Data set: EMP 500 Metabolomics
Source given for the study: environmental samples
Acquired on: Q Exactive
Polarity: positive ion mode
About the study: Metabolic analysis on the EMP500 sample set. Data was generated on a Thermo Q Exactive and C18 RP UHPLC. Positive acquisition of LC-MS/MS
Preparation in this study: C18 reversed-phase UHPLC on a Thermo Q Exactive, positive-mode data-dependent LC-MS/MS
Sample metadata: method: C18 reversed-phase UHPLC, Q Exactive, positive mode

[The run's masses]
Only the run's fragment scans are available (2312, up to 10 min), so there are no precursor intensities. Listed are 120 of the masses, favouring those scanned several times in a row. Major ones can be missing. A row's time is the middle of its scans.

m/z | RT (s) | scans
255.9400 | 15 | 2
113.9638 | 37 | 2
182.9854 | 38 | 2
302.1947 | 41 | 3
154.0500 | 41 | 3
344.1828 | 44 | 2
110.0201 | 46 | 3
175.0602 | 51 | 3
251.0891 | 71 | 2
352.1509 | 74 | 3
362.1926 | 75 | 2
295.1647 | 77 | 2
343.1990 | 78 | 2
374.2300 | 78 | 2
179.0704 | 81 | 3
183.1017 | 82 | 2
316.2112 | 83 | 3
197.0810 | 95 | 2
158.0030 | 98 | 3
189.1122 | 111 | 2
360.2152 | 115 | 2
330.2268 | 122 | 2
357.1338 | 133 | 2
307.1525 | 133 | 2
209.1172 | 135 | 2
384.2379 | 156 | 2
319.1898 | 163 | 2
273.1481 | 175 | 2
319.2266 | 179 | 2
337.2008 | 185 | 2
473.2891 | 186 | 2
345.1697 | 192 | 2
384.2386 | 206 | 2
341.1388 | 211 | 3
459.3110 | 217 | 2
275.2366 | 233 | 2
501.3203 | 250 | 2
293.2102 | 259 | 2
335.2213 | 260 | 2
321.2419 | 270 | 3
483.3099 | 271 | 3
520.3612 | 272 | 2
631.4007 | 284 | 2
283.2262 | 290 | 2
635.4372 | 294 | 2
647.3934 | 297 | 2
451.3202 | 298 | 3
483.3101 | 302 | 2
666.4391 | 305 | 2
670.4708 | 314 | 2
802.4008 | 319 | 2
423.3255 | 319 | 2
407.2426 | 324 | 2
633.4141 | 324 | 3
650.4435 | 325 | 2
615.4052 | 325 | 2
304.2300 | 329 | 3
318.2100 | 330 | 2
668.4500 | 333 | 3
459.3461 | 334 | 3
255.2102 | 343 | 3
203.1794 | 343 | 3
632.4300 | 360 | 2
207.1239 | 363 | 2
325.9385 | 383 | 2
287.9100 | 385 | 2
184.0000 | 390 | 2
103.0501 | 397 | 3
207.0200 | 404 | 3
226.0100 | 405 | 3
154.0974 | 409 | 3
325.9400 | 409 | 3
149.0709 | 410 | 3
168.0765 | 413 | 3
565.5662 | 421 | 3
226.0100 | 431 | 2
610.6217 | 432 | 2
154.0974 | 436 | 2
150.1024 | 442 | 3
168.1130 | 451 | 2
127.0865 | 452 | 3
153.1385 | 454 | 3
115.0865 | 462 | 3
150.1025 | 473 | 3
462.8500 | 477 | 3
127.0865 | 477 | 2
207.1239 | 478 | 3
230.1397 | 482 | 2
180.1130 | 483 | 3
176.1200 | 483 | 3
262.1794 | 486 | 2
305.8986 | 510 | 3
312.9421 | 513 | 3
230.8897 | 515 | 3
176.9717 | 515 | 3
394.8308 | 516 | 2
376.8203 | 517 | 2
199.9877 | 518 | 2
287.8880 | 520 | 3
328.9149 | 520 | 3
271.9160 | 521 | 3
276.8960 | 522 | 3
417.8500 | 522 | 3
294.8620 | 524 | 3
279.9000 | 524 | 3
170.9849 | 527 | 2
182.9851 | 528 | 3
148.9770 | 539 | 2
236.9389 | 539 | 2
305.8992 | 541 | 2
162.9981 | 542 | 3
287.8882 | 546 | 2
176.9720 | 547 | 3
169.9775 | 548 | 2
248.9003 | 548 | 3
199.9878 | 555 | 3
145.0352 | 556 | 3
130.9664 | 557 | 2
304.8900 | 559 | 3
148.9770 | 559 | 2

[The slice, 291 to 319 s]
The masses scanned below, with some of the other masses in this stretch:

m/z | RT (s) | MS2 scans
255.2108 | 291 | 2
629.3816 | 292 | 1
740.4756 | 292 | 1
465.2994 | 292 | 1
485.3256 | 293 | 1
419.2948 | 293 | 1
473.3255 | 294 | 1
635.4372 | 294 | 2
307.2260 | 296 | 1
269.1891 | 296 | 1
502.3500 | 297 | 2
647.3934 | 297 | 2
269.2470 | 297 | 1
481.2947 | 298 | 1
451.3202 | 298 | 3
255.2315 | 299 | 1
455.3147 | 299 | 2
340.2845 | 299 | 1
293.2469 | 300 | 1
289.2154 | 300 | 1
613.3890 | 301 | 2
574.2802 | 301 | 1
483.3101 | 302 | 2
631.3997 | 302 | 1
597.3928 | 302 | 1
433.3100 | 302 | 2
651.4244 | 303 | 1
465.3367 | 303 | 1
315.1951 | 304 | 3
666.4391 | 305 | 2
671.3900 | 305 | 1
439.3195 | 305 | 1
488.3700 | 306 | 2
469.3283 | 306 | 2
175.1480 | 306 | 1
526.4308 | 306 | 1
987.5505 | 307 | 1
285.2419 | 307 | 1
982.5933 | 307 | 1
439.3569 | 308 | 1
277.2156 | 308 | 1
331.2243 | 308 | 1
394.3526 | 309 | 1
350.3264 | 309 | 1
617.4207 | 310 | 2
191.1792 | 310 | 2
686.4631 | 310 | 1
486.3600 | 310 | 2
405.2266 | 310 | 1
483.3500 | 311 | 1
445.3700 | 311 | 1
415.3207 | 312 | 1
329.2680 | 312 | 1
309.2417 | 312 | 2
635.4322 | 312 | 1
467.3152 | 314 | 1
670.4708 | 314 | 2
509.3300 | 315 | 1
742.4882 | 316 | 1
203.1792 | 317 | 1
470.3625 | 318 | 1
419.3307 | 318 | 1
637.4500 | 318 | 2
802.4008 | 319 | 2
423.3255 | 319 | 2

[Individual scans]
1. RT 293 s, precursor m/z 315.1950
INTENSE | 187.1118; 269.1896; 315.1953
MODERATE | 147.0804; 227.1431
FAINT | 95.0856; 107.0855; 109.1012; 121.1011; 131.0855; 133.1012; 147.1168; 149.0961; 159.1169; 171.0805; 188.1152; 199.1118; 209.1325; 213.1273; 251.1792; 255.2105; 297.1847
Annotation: [M+H]+ of C20H26O3. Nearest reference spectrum 1,4a-dimethyl-9-oxo-7-propan-2-yl-3,4,10,10a-tetrahydro-2H-phenanthrene-1-carboxylic acid, CC(C)c1ccc2c(c1)C(=O)CC1C(C)(C(=O)O)CCCC21C; the fit is partial, so an isomer is as likely.
Fragment ions:
- 315.1953 = C20H27O3+ precursor
- 269.1896 = C19H25O+ (CH2O2 lost)
- 251.1792 = C19H23+ (CH2O2 + H2O lost)
- 227.1431 = C16H19O+ (C4H8O2 lost)
- 213.1273 = C15H17O+ (C5H10O2 lost)
- 209.1325 = C16H17+ (C4H10O3 lost)
- 199.1118 = C14H15O+ (C6H12O2 lost)
- 187.1118 = C13H15O+ (C7H12O2 lost)
- 171.0805 = C12H11O+ (C8H16O2 lost)
- 149.0961 = C10H13O+ (C10H14O2 lost)
- 147.0804 = C10H11O+ (C10H16O2 lost)
- 109.1012 = C8H13+
- 107.0855 = C8H11+

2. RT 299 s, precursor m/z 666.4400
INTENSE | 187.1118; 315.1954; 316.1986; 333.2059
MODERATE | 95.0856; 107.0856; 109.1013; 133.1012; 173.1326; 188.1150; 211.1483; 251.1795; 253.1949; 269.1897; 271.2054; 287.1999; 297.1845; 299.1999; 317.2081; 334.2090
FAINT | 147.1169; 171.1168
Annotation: Best ion formula, uncertain: C40H60NO7+. This scan alone may not settle the call.
Fragment ions:
- 333.2059 = C20H29O4+
- 315.1954 = C20H27O3+
- 299.1999 = C20H27O2+
- 297.1845 = C20H25O2+
- 287.1999 = C19H27O2+
- 271.2054 = C19H27O+
- 269.1897 = C19H25O+
- 253.1949 = C19H25+
- 251.1795 = C19H23+
- 211.1483 = C16H19+
- 187.1118 = C13H15O+
- 173.1326 = C13H17+
- 171.1168 = C13H15+
- 109.1013 = C8H13+
- 107.0856 = C8H11+
- 95.0856 = C7H11+

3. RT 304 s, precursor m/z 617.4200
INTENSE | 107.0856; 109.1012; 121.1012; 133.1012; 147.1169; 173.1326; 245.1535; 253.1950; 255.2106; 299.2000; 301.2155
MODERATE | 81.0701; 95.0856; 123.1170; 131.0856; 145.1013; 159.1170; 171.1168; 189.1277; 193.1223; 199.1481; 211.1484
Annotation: Best ion formula, uncertain: C40H57O5+. This scan alone may not settle the call.
Fragment ions:
- 301.2155 = C20H29O2+
- 299.2000 = C20H27O2+
- 255.2106 = C19H27+
- 253.1950 = C19H25+
- 245.1535 = C16H21O2+
- 211.1484 = C16H19+
- 199.1481 = C15H19+
- 193.1223 = C12H17O2+
- 189.1277 = C13H17O+
- 173.1326 = C13H17+
- 171.1168 = C13H15+
- 123.1170 = C9H15+
- 109.1012 = C8H13+
- 107.0856 = C8H11+
- 95.0856 = C7H11+
- 81.0701 = C6H9+
Possible structures for C40H56O5 [M+H]+ (probability):
- Fucoxanthinol, CC(C=C=C1C(C)(C)CC(O)CC1(C)O)=CC=CC(C)=CC=CC=C(C)C=CC=C(C)C(=O)CC12OC1(C)CC(O)CC2(C)C (24%)
- Allenicmytiloxanthin, CC(C=C=C1C(C)(C)CC(O)CC1(C)O)=CC=CC(C)=CC=CC=C(C)C=CC=C(C)C(O)=CC(=O)C1(C)CC(O)CC1(C)C (3%)
- CC(C=CC=C(C)C=CC12OC1(C)CC(O)CC2(C)C)=CC=CC=C(C)C=CC=C(C=C=C1C(C)(C)CC(O)CC1(C)O)CO (3%)
- other (70%)

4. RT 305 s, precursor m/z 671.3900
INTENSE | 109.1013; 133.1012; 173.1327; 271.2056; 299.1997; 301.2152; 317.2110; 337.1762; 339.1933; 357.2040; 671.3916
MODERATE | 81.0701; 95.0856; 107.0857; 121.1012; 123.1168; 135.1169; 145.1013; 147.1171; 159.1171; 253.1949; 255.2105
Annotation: C40H56NaO7+; most likely C40H56O7 as [M+Na]+. No structure assigned. This scan alone may not settle the call.
Fragment ions:
- 671.3916 = C40H56NaO7+ precursor
- 357.2040 = C20H30NaO4+
- 339.1933 = C20H28NaO3+
- 337.1762 = C20H26NaO3+
- 317.2110 = C20H29O3+
- 271.2056 = C19H27O+
- 255.2105 = C19H27+
- 253.1949 = C19H25+
- 173.1327 = C13H17+
- 135.1169 = C10H15+
- 123.1168 = C9H15+
- 109.1013 = C8H13+
- 107.0857 = C8H11+
- 95.0856 = C7H11+
- 81.0701 = C6H9+

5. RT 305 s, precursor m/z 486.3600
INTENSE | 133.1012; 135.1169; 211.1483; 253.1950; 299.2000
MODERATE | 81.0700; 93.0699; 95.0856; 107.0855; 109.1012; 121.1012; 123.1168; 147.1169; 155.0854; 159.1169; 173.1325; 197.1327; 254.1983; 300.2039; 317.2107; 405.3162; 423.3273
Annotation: Small ions: 173.1325 C13H17+, 155.0854 C12H11+, 135.1169 C10H15+, 123.1168 C9H15+, 109.1012 C8H13+, 107.0855 C8H11+, 95.0856 C7H11+, 93.0699 C7H9+, 81.0700 C6H9+. Ranked ion formulas (unconfirmed): C30H48NO4+ 0.35.

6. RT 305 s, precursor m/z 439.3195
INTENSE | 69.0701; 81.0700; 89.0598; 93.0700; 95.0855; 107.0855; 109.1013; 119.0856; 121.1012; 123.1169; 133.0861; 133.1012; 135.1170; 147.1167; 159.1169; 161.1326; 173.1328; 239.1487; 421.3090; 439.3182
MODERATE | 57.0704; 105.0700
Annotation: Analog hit: enoxolone | CC1(C(=O)O)CCC2(C)CCC3(C)C(=CC(=O)C4C5(C)CCC(O)C(C)(C)C5CCC43C)C2C1 | [M+H-H2O]+ | delta -14.0157 | -CH2. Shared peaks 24, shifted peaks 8. That gives C29H43O3+. The link is tentative.
Fragment ions:
- 439.3182 = C29H43O3+ precursor
- 421.3090 = C29H41O2+ (H2O lost)
- 173.1328 = C13H17+
- 161.1326 = C12H17+
- 135.1170 = C10H15+
- 123.1169 = C9H15+
- 119.0856 = C9H11+
- 109.1013 = C8H13+
- 107.0855 = C8H11+
- 105.0700 = C8H9+
- 95.0855 = C7H11+
- 93.0700 = C7H9+
- 81.0700 = C6H9+
- 69.0701 = C5H9+

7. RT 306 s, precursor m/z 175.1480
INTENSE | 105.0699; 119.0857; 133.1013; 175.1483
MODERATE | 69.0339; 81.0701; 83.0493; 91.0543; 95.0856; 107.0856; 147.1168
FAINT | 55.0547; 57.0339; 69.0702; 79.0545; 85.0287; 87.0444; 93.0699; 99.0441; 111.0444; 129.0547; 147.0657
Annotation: Ion formula C13H19+; adduct and structure open.
Fragment ions:
- 175.1483 = C13H19+ precursor
- 119.0857 = C9H11+ (C4H8 lost)
- 107.0856 = C8H11+ (C5H8 lost)
- 105.0699 = C8H9+ (C5H10 lost)
- 95.0856 = C7H11+ (C6H8 lost)
- 93.0699 = C7H9+ (C6H10 lost)
- 91.0543 = C7H7+ (C6H12 lost)
- 81.0701 = C6H9+ (C7H10 lost)
- 79.0545 = C6H7+ (C7H12 lost)
- 69.0702 = C5H9+ (C8H10 lost)
- 55.0547 = C4H7+ (C9H12 lost)

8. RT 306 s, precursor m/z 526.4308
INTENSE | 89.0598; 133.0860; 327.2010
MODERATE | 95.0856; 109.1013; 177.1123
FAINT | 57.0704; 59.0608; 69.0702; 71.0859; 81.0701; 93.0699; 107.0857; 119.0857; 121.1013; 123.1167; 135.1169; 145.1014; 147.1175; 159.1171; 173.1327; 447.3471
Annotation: C27H60NO8+; most likely C27H56O8 as [M+NH4]+. No structure assigned. Likely class: Organooxygen compounds.
Fragment ions:
- 327.2010 = C14H31O8+ (C13H29N lost)
- 173.1327 = C13H17+
- 135.1169 = C10H15+
- 123.1167 = C9H15+
- 119.0857 = C9H11+
- 109.1013 = C8H13+
- 107.0857 = C8H11+
- 95.0856 = C7H11+
- 93.0699 = C7H9+
- 81.0701 = C6H9+
- 71.0859 = C5H11+
- 69.0702 = C5H9+
- 57.0704 = C4H9+
Possible structures for C27H56O8 [M+NH4]+ (probability):
- CCCCCCCCCCCCCOCCOCCOCCOCCOCCOCCOCCO (19%)
- CCCCCCCCCCCC(C)OCCOCCOCCOCCOCCOCCOCCO (in silico) (10%)
- other (71%)

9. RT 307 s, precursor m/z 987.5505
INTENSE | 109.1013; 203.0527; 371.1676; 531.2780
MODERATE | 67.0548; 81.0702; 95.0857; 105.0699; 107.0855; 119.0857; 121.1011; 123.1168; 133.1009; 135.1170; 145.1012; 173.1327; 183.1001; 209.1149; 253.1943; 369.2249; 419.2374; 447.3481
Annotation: Small ions: 173.1327 C13H17+, 135.1170 C10H15+, 123.1168 C9H15+, 119.0857 C9H11+, 109.1013 C8H13+, 107.0855 C8H11+, 105.0699 C8H9+, 95.0857 C7H11+, 81.0702 C6H9+, 67.0548 C5H7+.

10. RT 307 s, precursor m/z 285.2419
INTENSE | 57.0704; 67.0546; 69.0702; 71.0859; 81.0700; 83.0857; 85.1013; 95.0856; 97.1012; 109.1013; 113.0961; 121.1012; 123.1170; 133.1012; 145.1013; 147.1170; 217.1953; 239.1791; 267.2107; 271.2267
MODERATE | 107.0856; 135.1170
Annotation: C17H33O3+; most likely C17H32O3 as [M+H]+. No structure assigned.
Fragment ions:
- 271.2267 = C16H31O3+ (CH2 lost)
- 217.1953 = C16H25+
- 135.1170 = C10H15+
- 123.1170 = C9H15+ (C8H18O3 lost)
- 113.0961 = C7H13O+ (C10H20O2 lost)
- 109.1013 = C8H13+ (C9H20O3 lost)
- 107.0856 = C8H11+
- 97.1012 = C7H13+ (C10H20O3 lost)
- 95.0856 = C7H11+ (C10H22O3 lost)
- 85.1013 = C6H13+
- 83.0857 = C6H11+
- 81.0700 = C6H9+
- 71.0859 = C5H11+
- 69.0702 = C5H9+
- 67.0546 = C5H7+
- 57.0704 = C4H9+
Possible structures for C17H32O3 [M+H]+ (probability):
- methyl 12-oxohexadecanoate, CCCCC(=O)CCCCCCCCCCC(=O)OC (10%)
- methyl 11-oxohexadecanoate, CCCCCC(=O)CCCCCCCCCC(=O)OC (3%)
- other (87%)

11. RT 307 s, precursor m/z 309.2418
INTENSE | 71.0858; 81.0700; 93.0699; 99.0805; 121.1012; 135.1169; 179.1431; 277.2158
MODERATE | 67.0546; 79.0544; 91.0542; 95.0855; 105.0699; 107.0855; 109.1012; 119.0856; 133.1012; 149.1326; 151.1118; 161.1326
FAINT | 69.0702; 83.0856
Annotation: A weak lead: FA 18:3;O methyl ester, C19H32O3, [M+H]+.
Fragment ions:
- 277.2158 = C18H29O2+ (CH4O lost)
- 179.1431 = C12H19O+ (C7H14O2 lost)
- 161.1326 = C12H17+ (C7H16O3 lost)
- 151.1118 = C10H15O+ (C9H18O2 lost)
- 149.1326 = C11H17+ (C8H16O3 lost)
- 135.1169 = C10H15+ (C9H18O3 lost)
- 119.0856 = C9H11+ (C10H22O3 lost)
- 109.1012 = C8H13+
- 107.0855 = C8H11+
- 105.0699 = C8H9+
- 99.0805 = C6H11O+
- 95.0855 = C7H11+
- 93.0699 = C7H9+
- 91.0542 = C7H7+
- 83.0856 = C6H11+
- 81.0700 = C6H9+
- 79.0544 = C6H7+
- 71.0858 = C5H11+
- 69.0702 = C5H9+
- 67.0546 = C5H7+

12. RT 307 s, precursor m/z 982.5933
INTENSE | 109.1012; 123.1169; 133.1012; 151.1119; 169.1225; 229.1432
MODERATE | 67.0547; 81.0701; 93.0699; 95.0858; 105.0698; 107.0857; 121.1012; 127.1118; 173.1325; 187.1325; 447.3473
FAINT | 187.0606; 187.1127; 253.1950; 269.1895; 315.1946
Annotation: Small ions: 173.1325 C13H17+, 169.1225 C10H17O2+, 151.1119 C10H15O+, 127.1118 C8H15O+, 123.1169 C9H15+, 109.1012 C8H13+, 107.0857 C8H11+, 105.0698 C8H9+, 95.0858 C7H11+, 93.0699 C7H9+, 81.0701 C6H9+, 67.0547 C5H7+.

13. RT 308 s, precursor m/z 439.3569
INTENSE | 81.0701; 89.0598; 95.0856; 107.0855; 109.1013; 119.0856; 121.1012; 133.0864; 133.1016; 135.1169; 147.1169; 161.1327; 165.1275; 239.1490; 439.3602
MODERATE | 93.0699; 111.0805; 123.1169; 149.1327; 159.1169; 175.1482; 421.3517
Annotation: Small ions: 165.1275 C11H17O+, 161.1327 C12H17+, 149.1327 C11H17+, 135.1169 C10H15+, 123.1169 C9H15+, 119.0856 C9H11+, 109.1013 C8H13+, 107.0855 C8H11+, 95.0856 C7H11+, 93.0699 C7H9+, 89.0598 C4H9O2+, 81.0701 C6H9+.

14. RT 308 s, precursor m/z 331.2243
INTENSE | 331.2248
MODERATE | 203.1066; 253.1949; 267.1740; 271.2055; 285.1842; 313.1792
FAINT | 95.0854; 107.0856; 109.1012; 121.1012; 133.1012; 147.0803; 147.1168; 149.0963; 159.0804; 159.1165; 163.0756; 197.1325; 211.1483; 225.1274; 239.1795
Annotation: Comes out with scan 11, and the two masses fit one molecule, C19H32O3, as [M+H]+ there and [M+Na]+ here. So this ion is probably C19H32NaO3+.
Fragment ions:
- 331.2248 = C19H32NaO3+ precursor
- 285.1842 = C17H26NaO2+ (C2H6O lost)
- 271.2055 = C19H27O+
- 253.1949 = C19H25+
- 239.1795 = C18H23+
- 211.1483 = C16H19+
- 163.0756 = C10H11O2+
- 159.0804 = C11H11O+
- 149.0963 = C10H13O+ (C9H19NaO2 lost)
- 147.0803 = C10H11O+
- 109.1012 = C8H13+
- 107.0856 = C8H11+
- 95.0854 = C7H11+

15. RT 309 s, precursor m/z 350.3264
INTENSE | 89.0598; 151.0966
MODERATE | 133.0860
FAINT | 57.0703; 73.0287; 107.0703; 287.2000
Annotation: Tentatively 2-[2-(2-tridecoxyethoxy)ethoxy]ethanol, CCCCCCCCCCCCCOCCOCCOCCO or a related isomer (C19H40O4, [M+NH4]+). Likely class: Organooxygen compounds.
Fragment ions:
- 151.0966 = C6H15O4+ (C13H29N lost)
- 107.0703 = C4H11O3+
- 73.0287 = C3H5O2+

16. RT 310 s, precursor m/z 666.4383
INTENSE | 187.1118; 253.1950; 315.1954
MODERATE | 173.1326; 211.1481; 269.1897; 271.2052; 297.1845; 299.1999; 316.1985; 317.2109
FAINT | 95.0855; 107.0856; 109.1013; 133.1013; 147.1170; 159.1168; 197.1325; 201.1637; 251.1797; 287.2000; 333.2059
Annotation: Best ion formula, uncertain: C40H60NO7+.
Fragment ions:
- 333.2059 = C20H29O4+
- 317.2109 = C20H29O3+
- 315.1954 = C20H27O3+
- 299.1999 = C20H27O2+
- 297.1845 = C20H25O2+
- 287.2000 = C19H27O2+
- 271.2052 = C19H27O+
- 269.1897 = C19H25O+
- 253.1950 = C19H25+
- 251.1797 = C19H23+
- 211.1481 = C16H19+
- 201.1637 = C15H21+
- 197.1325 = C15H17+
- 187.1118 = C13H15O+
- 173.1326 = C13H17+
- 109.1013 = C8H13+
- 107.0856 = C8H11+
- 95.0855 = C7H11+

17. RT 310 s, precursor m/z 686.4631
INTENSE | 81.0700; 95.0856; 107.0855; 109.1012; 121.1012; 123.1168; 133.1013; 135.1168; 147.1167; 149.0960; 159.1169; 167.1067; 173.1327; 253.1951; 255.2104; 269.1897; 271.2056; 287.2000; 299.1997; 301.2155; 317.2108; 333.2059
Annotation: C40H64NO8+; most likely C40H60O8 as [M+NH4]+. No structure assigned.
Fragment ions:
- 333.2059 = C20H29O4+
- 317.2108 = C20H29O3+
- 301.2155 = C20H29O2+
- 299.1997 = C20H27O2+
- 287.2000 = C19H27O2+
- 271.2056 = C19H27O+
- 269.1897 = C19H25O+
- 255.2104 = C19H27+
- 253.1951 = C19H25+
- 173.1327 = C13H17+
- 167.1067 = C10H15O2+
- 149.0960 = C10H13O+
- 135.1168 = C10H15+
- 123.1168 = C9H15+
- 109.1012 = C8H13+
- 107.0855 = C8H11+
- 95.0856 = C7H11+
- 81.0700 = C6H9+

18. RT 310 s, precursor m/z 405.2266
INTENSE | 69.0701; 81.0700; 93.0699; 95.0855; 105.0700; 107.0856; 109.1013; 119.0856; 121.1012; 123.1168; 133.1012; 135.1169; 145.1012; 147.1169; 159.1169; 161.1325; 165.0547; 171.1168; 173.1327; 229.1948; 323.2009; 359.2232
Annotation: Ion formula C23H33O6+; adduct and structure open.
Fragment ions:
- 359.2232 = C22H31O4+ (CH2O2 lost)
- 323.2009 = C22H27O2+
- 229.1948 = C17H25+ (C6H8O6 lost)
- 173.1327 = C13H17+
- 171.1168 = C13H15+
- 165.0547 = C9H9O3+
- 161.1325 = C12H17+
- 135.1169 = C10H15+
- 123.1168 = C9H15+
- 119.0856 = C9H11+
- 109.1013 = C8H13+
- 107.0856 = C8H11+
- 105.0700 = C8H9+
- 95.0855 = C7H11+
- 93.0699 = C7H9+
- 81.0700 = C6H9+
- 69.0701 = C5H9+

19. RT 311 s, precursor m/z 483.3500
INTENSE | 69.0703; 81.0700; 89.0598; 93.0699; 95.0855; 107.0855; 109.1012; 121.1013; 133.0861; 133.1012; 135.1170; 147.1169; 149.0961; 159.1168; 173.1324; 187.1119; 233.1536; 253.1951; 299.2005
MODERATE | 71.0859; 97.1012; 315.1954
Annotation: Small ions: 173.1324 C13H17+, 135.1170 C10H15+, 109.1012 C8H13+, 107.0855 C8H11+, 97.1012 C7H13+, 95.0855 C7H11+, 93.0699 C7H9+, 89.0598 C4H9O2+, 81.0700 C6H9+, 71.0859 C5H11+, 69.0703 C5H9+.

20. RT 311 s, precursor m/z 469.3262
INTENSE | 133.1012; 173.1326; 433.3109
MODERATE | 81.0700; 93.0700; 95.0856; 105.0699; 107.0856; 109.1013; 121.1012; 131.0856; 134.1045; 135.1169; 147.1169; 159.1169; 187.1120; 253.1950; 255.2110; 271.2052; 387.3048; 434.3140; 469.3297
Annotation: Small ions: 173.1326 C13H17+, 135.1169 C10H15+, 109.1013 C8H13+, 107.0856 C8H11+, 105.0699 C8H9+, 95.0856 C7H11+, 93.0700 C7H9+, 81.0700 C6H9+.

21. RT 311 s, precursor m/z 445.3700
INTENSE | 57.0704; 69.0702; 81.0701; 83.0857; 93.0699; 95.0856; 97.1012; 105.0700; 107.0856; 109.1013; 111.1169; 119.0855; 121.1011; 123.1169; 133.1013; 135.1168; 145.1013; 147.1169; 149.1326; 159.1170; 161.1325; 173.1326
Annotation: Ion formula C29H49O3+; adduct and structure open.
Fragment ions:
- 173.1326 = C13H17+
- 161.1325 = C12H17+
- 149.1326 = C11H17+
- 135.1168 = C10H15+
- 123.1169 = C9H15+
- 119.0855 = C9H11+
- 111.1169 = C8H15+
- 109.1013 = C8H13+
- 107.0856 = C8H11+
- 105.0700 = C8H9+
- 97.1012 = C7H13+
- 95.0856 = C7H11+
- 93.0699 = C7H9+
- 83.0857 = C6H11+
- 81.0701 = C6H9+
- 69.0702 = C5H9+
- 57.0704 = C4H9+

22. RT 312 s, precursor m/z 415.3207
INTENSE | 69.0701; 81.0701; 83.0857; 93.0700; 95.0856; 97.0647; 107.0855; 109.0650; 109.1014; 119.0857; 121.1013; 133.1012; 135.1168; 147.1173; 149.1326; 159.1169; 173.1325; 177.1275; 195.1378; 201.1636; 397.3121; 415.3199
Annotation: Ion formula C27H43O3+; adduct and structure open.
Fragment ions:
- 415.3199 = C27H43O3+ precursor
- 397.3121 = C27H41O2+ (H2O lost)
- 201.1636 = C15H21+
- 195.1378 = C12H19O2+
- 177.1275 = C12H17O+
- 173.1325 = C13H17+
- 149.1326 = C11H17+
- 135.1168 = C10H15+
- 119.0857 = C9H11+
- 109.1014 = C8H13+
- 109.0650 = C7H9O+
- 107.0855 = C8H11+
- 97.0647 = C6H9O+
- 95.0856 = C7H11+
- 93.0700 = C7H9+
- 83.0857 = C6H11+
- 81.0701 = C6H9+
- 69.0701 = C5H9+

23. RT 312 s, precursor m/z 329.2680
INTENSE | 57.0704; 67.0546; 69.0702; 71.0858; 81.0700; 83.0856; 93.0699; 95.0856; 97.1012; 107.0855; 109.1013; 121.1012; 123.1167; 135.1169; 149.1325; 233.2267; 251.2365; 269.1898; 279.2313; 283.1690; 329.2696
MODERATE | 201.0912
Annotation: C19H37O4+; most likely C19H36O4 as [M+H]+. No structure assigned.
Fragment ions:
- 329.2696 = C19H37O4+ precursor
- 279.2313 = C18H31O2+
- 251.2365 = C17H31O+ (C2H6O3 lost)
- 233.2267 = C17H29+
- 149.1325 = C11H17+
- 135.1169 = C10H15+
- 123.1167 = C9H15+
- 109.1013 = C8H13+
- 107.0855 = C8H11+
- 97.1012 = C7H13+
- 95.0856 = C7H11+
- 93.0699 = C7H9+
- 83.0856 = C6H11+
- 81.0700 = C6H9+
- 71.0858 = C5H11+
- 69.0702 = C5H9+
- 67.0546 = C5H7+
- 57.0704 = C4H9+
Possible structures for C19H36O4 [M+H]+ (probability):
- Nonadecandioic acid, O=C(O)CCCCCCCCCCCCCCCCCC(=O)O (24%)
- 18-methoxy-18-oxooctadecanoic acid, COC(=O)CCCCCCCCCCCCCCCCC(=O)O (7%)
- other (69%)

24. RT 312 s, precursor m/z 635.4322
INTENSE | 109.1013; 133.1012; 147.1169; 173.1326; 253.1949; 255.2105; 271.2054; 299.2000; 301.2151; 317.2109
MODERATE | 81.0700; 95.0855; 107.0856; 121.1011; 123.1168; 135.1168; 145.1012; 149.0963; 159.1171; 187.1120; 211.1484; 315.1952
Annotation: Best ion formula, uncertain: C40H59O6+.
Fragment ions:
- 317.2109 = C20H29O3+
- 315.1952 = C20H27O3+
- 301.2151 = C20H29O2+
- 299.2000 = C20H27O2+
- 271.2054 = C19H27O+
- 255.2105 = C19H27+
- 253.1949 = C19H25+
- 211.1484 = C16H19+
- 187.1120 = C13H15O+
- 173.1326 = C13H17+
- 149.0963 = C10H13O+
- 135.1168 = C10H15+
- 123.1168 = C9H15+
- 109.1013 = C8H13+
- 107.0856 = C8H11+
- 95.0855 = C7H11+
- 81.0700 = C6H9+

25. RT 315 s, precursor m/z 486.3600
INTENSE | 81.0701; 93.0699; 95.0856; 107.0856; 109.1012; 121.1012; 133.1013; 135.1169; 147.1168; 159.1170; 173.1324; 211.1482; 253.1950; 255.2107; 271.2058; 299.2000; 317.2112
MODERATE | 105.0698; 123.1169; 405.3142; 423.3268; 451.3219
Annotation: Best ion formula, uncertain: C30H48NO4+. This ion alone may not settle the call.
Fragment ions:
- 451.3219 = C30H43O3+ (H2O + NH3 lost)
- 423.3268 = C29H43O2+ (CH5NO2 lost)
- 405.3142 = C29H41O+
- 317.2112 = C20H29O3+ (C10H19NO lost)
- 299.2000 = C20H27O2+ (C10H21NO2 lost)
- 271.2058 = C19H27O+
- 255.2107 = C19H27+
- 253.1950 = C19H25+
- 211.1482 = C16H19+
- 173.1324 = C13H17+
- 135.1169 = C10H15+
- 123.1169 = C9H15+
- 109.1012 = C8H13+
- 107.0856 = C8H11+
- 105.0698 = C8H9+
- 95.0856 = C7H11+
- 93.0699 = C7H9+
- 81.0701 = C6H9+

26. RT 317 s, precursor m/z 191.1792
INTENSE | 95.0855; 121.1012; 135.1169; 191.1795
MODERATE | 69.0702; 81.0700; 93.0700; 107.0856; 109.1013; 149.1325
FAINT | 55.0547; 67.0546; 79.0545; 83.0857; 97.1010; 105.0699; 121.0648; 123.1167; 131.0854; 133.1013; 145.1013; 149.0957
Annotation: Ion formula C14H23+; adduct and structure open.
Fragment ions:
- 191.1795 = C14H23+ precursor
- 149.1325 = C11H17+ (C3H6 lost)
- 135.1169 = C10H15+ (C4H8 lost)
- 123.1167 = C9H15+ (C5H8 lost)
- 109.1013 = C8H13+ (C6H10 lost)
- 107.0856 = C8H11+ (C6H12 lost)
- 105.0699 = C8H9+ (C6H14 lost)
- 97.1010 = C7H13+ (C7H10 lost)
- 95.0855 = C7H11+ (C7H12 lost)
- 93.0700 = C7H9+ (C7H14 lost)
- 83.0857 = C6H11+ (C8H12 lost)
- 81.0700 = C6H9+ (C8H14 lost)
- 79.0545 = C6H7+ (C8H16 lost)
- 69.0702 = C5H9+ (C9H14 lost)
- 67.0546 = C5H7+ (C9H16 lost)
- 55.0547 = C4H7+ (C10H16 lost)

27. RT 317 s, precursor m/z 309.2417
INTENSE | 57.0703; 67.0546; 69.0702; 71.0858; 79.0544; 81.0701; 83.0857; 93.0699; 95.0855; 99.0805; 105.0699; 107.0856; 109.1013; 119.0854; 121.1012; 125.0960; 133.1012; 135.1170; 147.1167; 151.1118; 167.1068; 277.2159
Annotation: A weak lead: FA 18:3;O methyl ester, C19H32O3, [M+H]+.
Fragment ions:
- 277.2159 = C18H29O2+ (CH4O lost)
- 167.1068 = C10H15O2+ (C9H18O lost)
- 151.1118 = C10H15O+ (C9H18O2 lost)
- 135.1170 = C10H15+ (C9H18O3 lost)
- 125.0960 = C8H13O+ (C11H20O2 lost)
- 119.0854 = C9H11+ (C10H22O3 lost)
- 109.1013 = C8H13+
- 107.0856 = C8H11+
- 105.0699 = C8H9+
- 99.0805 = C6H11O+
- 95.0855 = C7H11+
- 93.0699 = C7H9+
- 83.0857 = C6H11+
- 81.0701 = C6H9+
- 79.0544 = C6H7+
- 71.0858 = C5H11+
- 69.0702 = C5H9+
- 67.0546 = C5H7+
- 57.0703 = C4H9+

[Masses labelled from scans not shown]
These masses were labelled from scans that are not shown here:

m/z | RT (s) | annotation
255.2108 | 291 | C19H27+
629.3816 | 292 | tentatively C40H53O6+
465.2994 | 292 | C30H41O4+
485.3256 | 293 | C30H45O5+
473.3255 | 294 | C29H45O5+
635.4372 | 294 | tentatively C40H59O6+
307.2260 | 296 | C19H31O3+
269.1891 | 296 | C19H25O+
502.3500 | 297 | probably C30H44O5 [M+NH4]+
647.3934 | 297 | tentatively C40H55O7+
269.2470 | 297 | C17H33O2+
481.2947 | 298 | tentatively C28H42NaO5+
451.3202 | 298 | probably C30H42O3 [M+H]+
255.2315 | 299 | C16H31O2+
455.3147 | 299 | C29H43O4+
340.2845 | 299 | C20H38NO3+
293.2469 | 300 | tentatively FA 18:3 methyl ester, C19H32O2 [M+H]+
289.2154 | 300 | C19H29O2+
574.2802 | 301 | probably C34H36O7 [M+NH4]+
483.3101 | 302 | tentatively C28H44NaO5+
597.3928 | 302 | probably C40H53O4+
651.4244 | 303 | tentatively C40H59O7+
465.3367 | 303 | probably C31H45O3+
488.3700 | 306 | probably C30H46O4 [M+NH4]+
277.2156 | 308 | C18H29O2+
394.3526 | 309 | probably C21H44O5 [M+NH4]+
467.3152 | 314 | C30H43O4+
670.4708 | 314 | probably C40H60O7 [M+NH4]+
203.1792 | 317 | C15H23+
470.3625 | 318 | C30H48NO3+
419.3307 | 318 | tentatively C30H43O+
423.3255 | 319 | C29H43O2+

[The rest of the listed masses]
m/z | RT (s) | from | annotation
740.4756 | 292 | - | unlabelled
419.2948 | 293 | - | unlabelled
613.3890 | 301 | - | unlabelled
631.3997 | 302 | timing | probably [M+H-H2O]+ of the molecule that gives 671.3900 (C40H56O7)
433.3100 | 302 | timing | probably [M+H-H2O]+ of the molecule that gives 451.3202 (C30H42O3)
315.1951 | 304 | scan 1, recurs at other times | tentatively 1,4a-dimethyl-9-oxo-7-propan-2-yl-3,4,10,10a-tetrahydro-2H-phenanthrene-1-carboxylic acid or an isomer, C20H26O3 [M+H]+ (perhaps background, or a peak's tail)
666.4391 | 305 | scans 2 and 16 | tentatively C40H60NO7+
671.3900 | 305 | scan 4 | probably C40H56O7 [M+Na]+
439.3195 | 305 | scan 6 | C29H43O3+
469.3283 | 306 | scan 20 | unlabelled
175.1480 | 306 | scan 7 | C13H19+
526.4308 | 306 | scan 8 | probably C27H56O8 [M+NH4]+
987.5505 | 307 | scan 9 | unlabelled
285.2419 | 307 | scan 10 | probably C17H32O3 [M+H]+
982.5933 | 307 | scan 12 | unlabelled
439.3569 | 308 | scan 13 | unlabelled
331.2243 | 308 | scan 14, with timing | probably [M+Na]+ of the molecule that gives 309.2417 (tentatively FA 18:3;O methyl ester)
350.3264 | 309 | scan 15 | tentatively 2-[2-(2-tridecoxyethoxy)ethoxy]ethanol or an isomer, C19H40O4 [M+NH4]+, usually a lab contaminant
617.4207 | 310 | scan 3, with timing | probably [M+H-2H2O]+ of the molecule that gives 670.4708 (C40H60O7)
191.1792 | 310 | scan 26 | C14H23+
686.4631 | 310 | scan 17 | probably C40H60O8 [M+NH4]+
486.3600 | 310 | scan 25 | tentatively C30H48NO4+
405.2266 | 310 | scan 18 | C23H33O6+
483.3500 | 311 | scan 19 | unlabelled
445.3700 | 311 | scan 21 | C29H49O3+
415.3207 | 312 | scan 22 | C27H43O3+
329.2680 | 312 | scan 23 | probably C19H36O4 [M+H]+
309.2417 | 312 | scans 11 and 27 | tentatively FA 18:3;O methyl ester, C19H32O3 [M+H]+
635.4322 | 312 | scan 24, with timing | probably [M+H-H2O]+ of the molecule that gives 670.4708 (C40H60O7)
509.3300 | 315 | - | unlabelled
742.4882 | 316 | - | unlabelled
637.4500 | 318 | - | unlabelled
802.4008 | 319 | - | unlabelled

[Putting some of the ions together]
- At 298 s, 2 masses probably come from one molecule, C30H42O3: 451.3202 [M+H]+ and 433.3100 [M+H-H2O]+.
- At 305 s, 2 masses probably come from one molecule, C40H56O7: 671.3900 [M+Na]+ and 631.3997 [M+H-H2O]+.
- At 312 s, 2 masses probably come from one molecule, tentatively FA 18:3;O methyl ester (C19H32O3): 309.2417 [M+H]+ and 331.2243 [M+Na]+.
- At 314 s, 3 masses probably come from one molecule, C40H60O7: 670.4708 [M+NH4]+, 635.4322 [M+H-H2O]+ and 617.4207 [M+H-2H2O]+.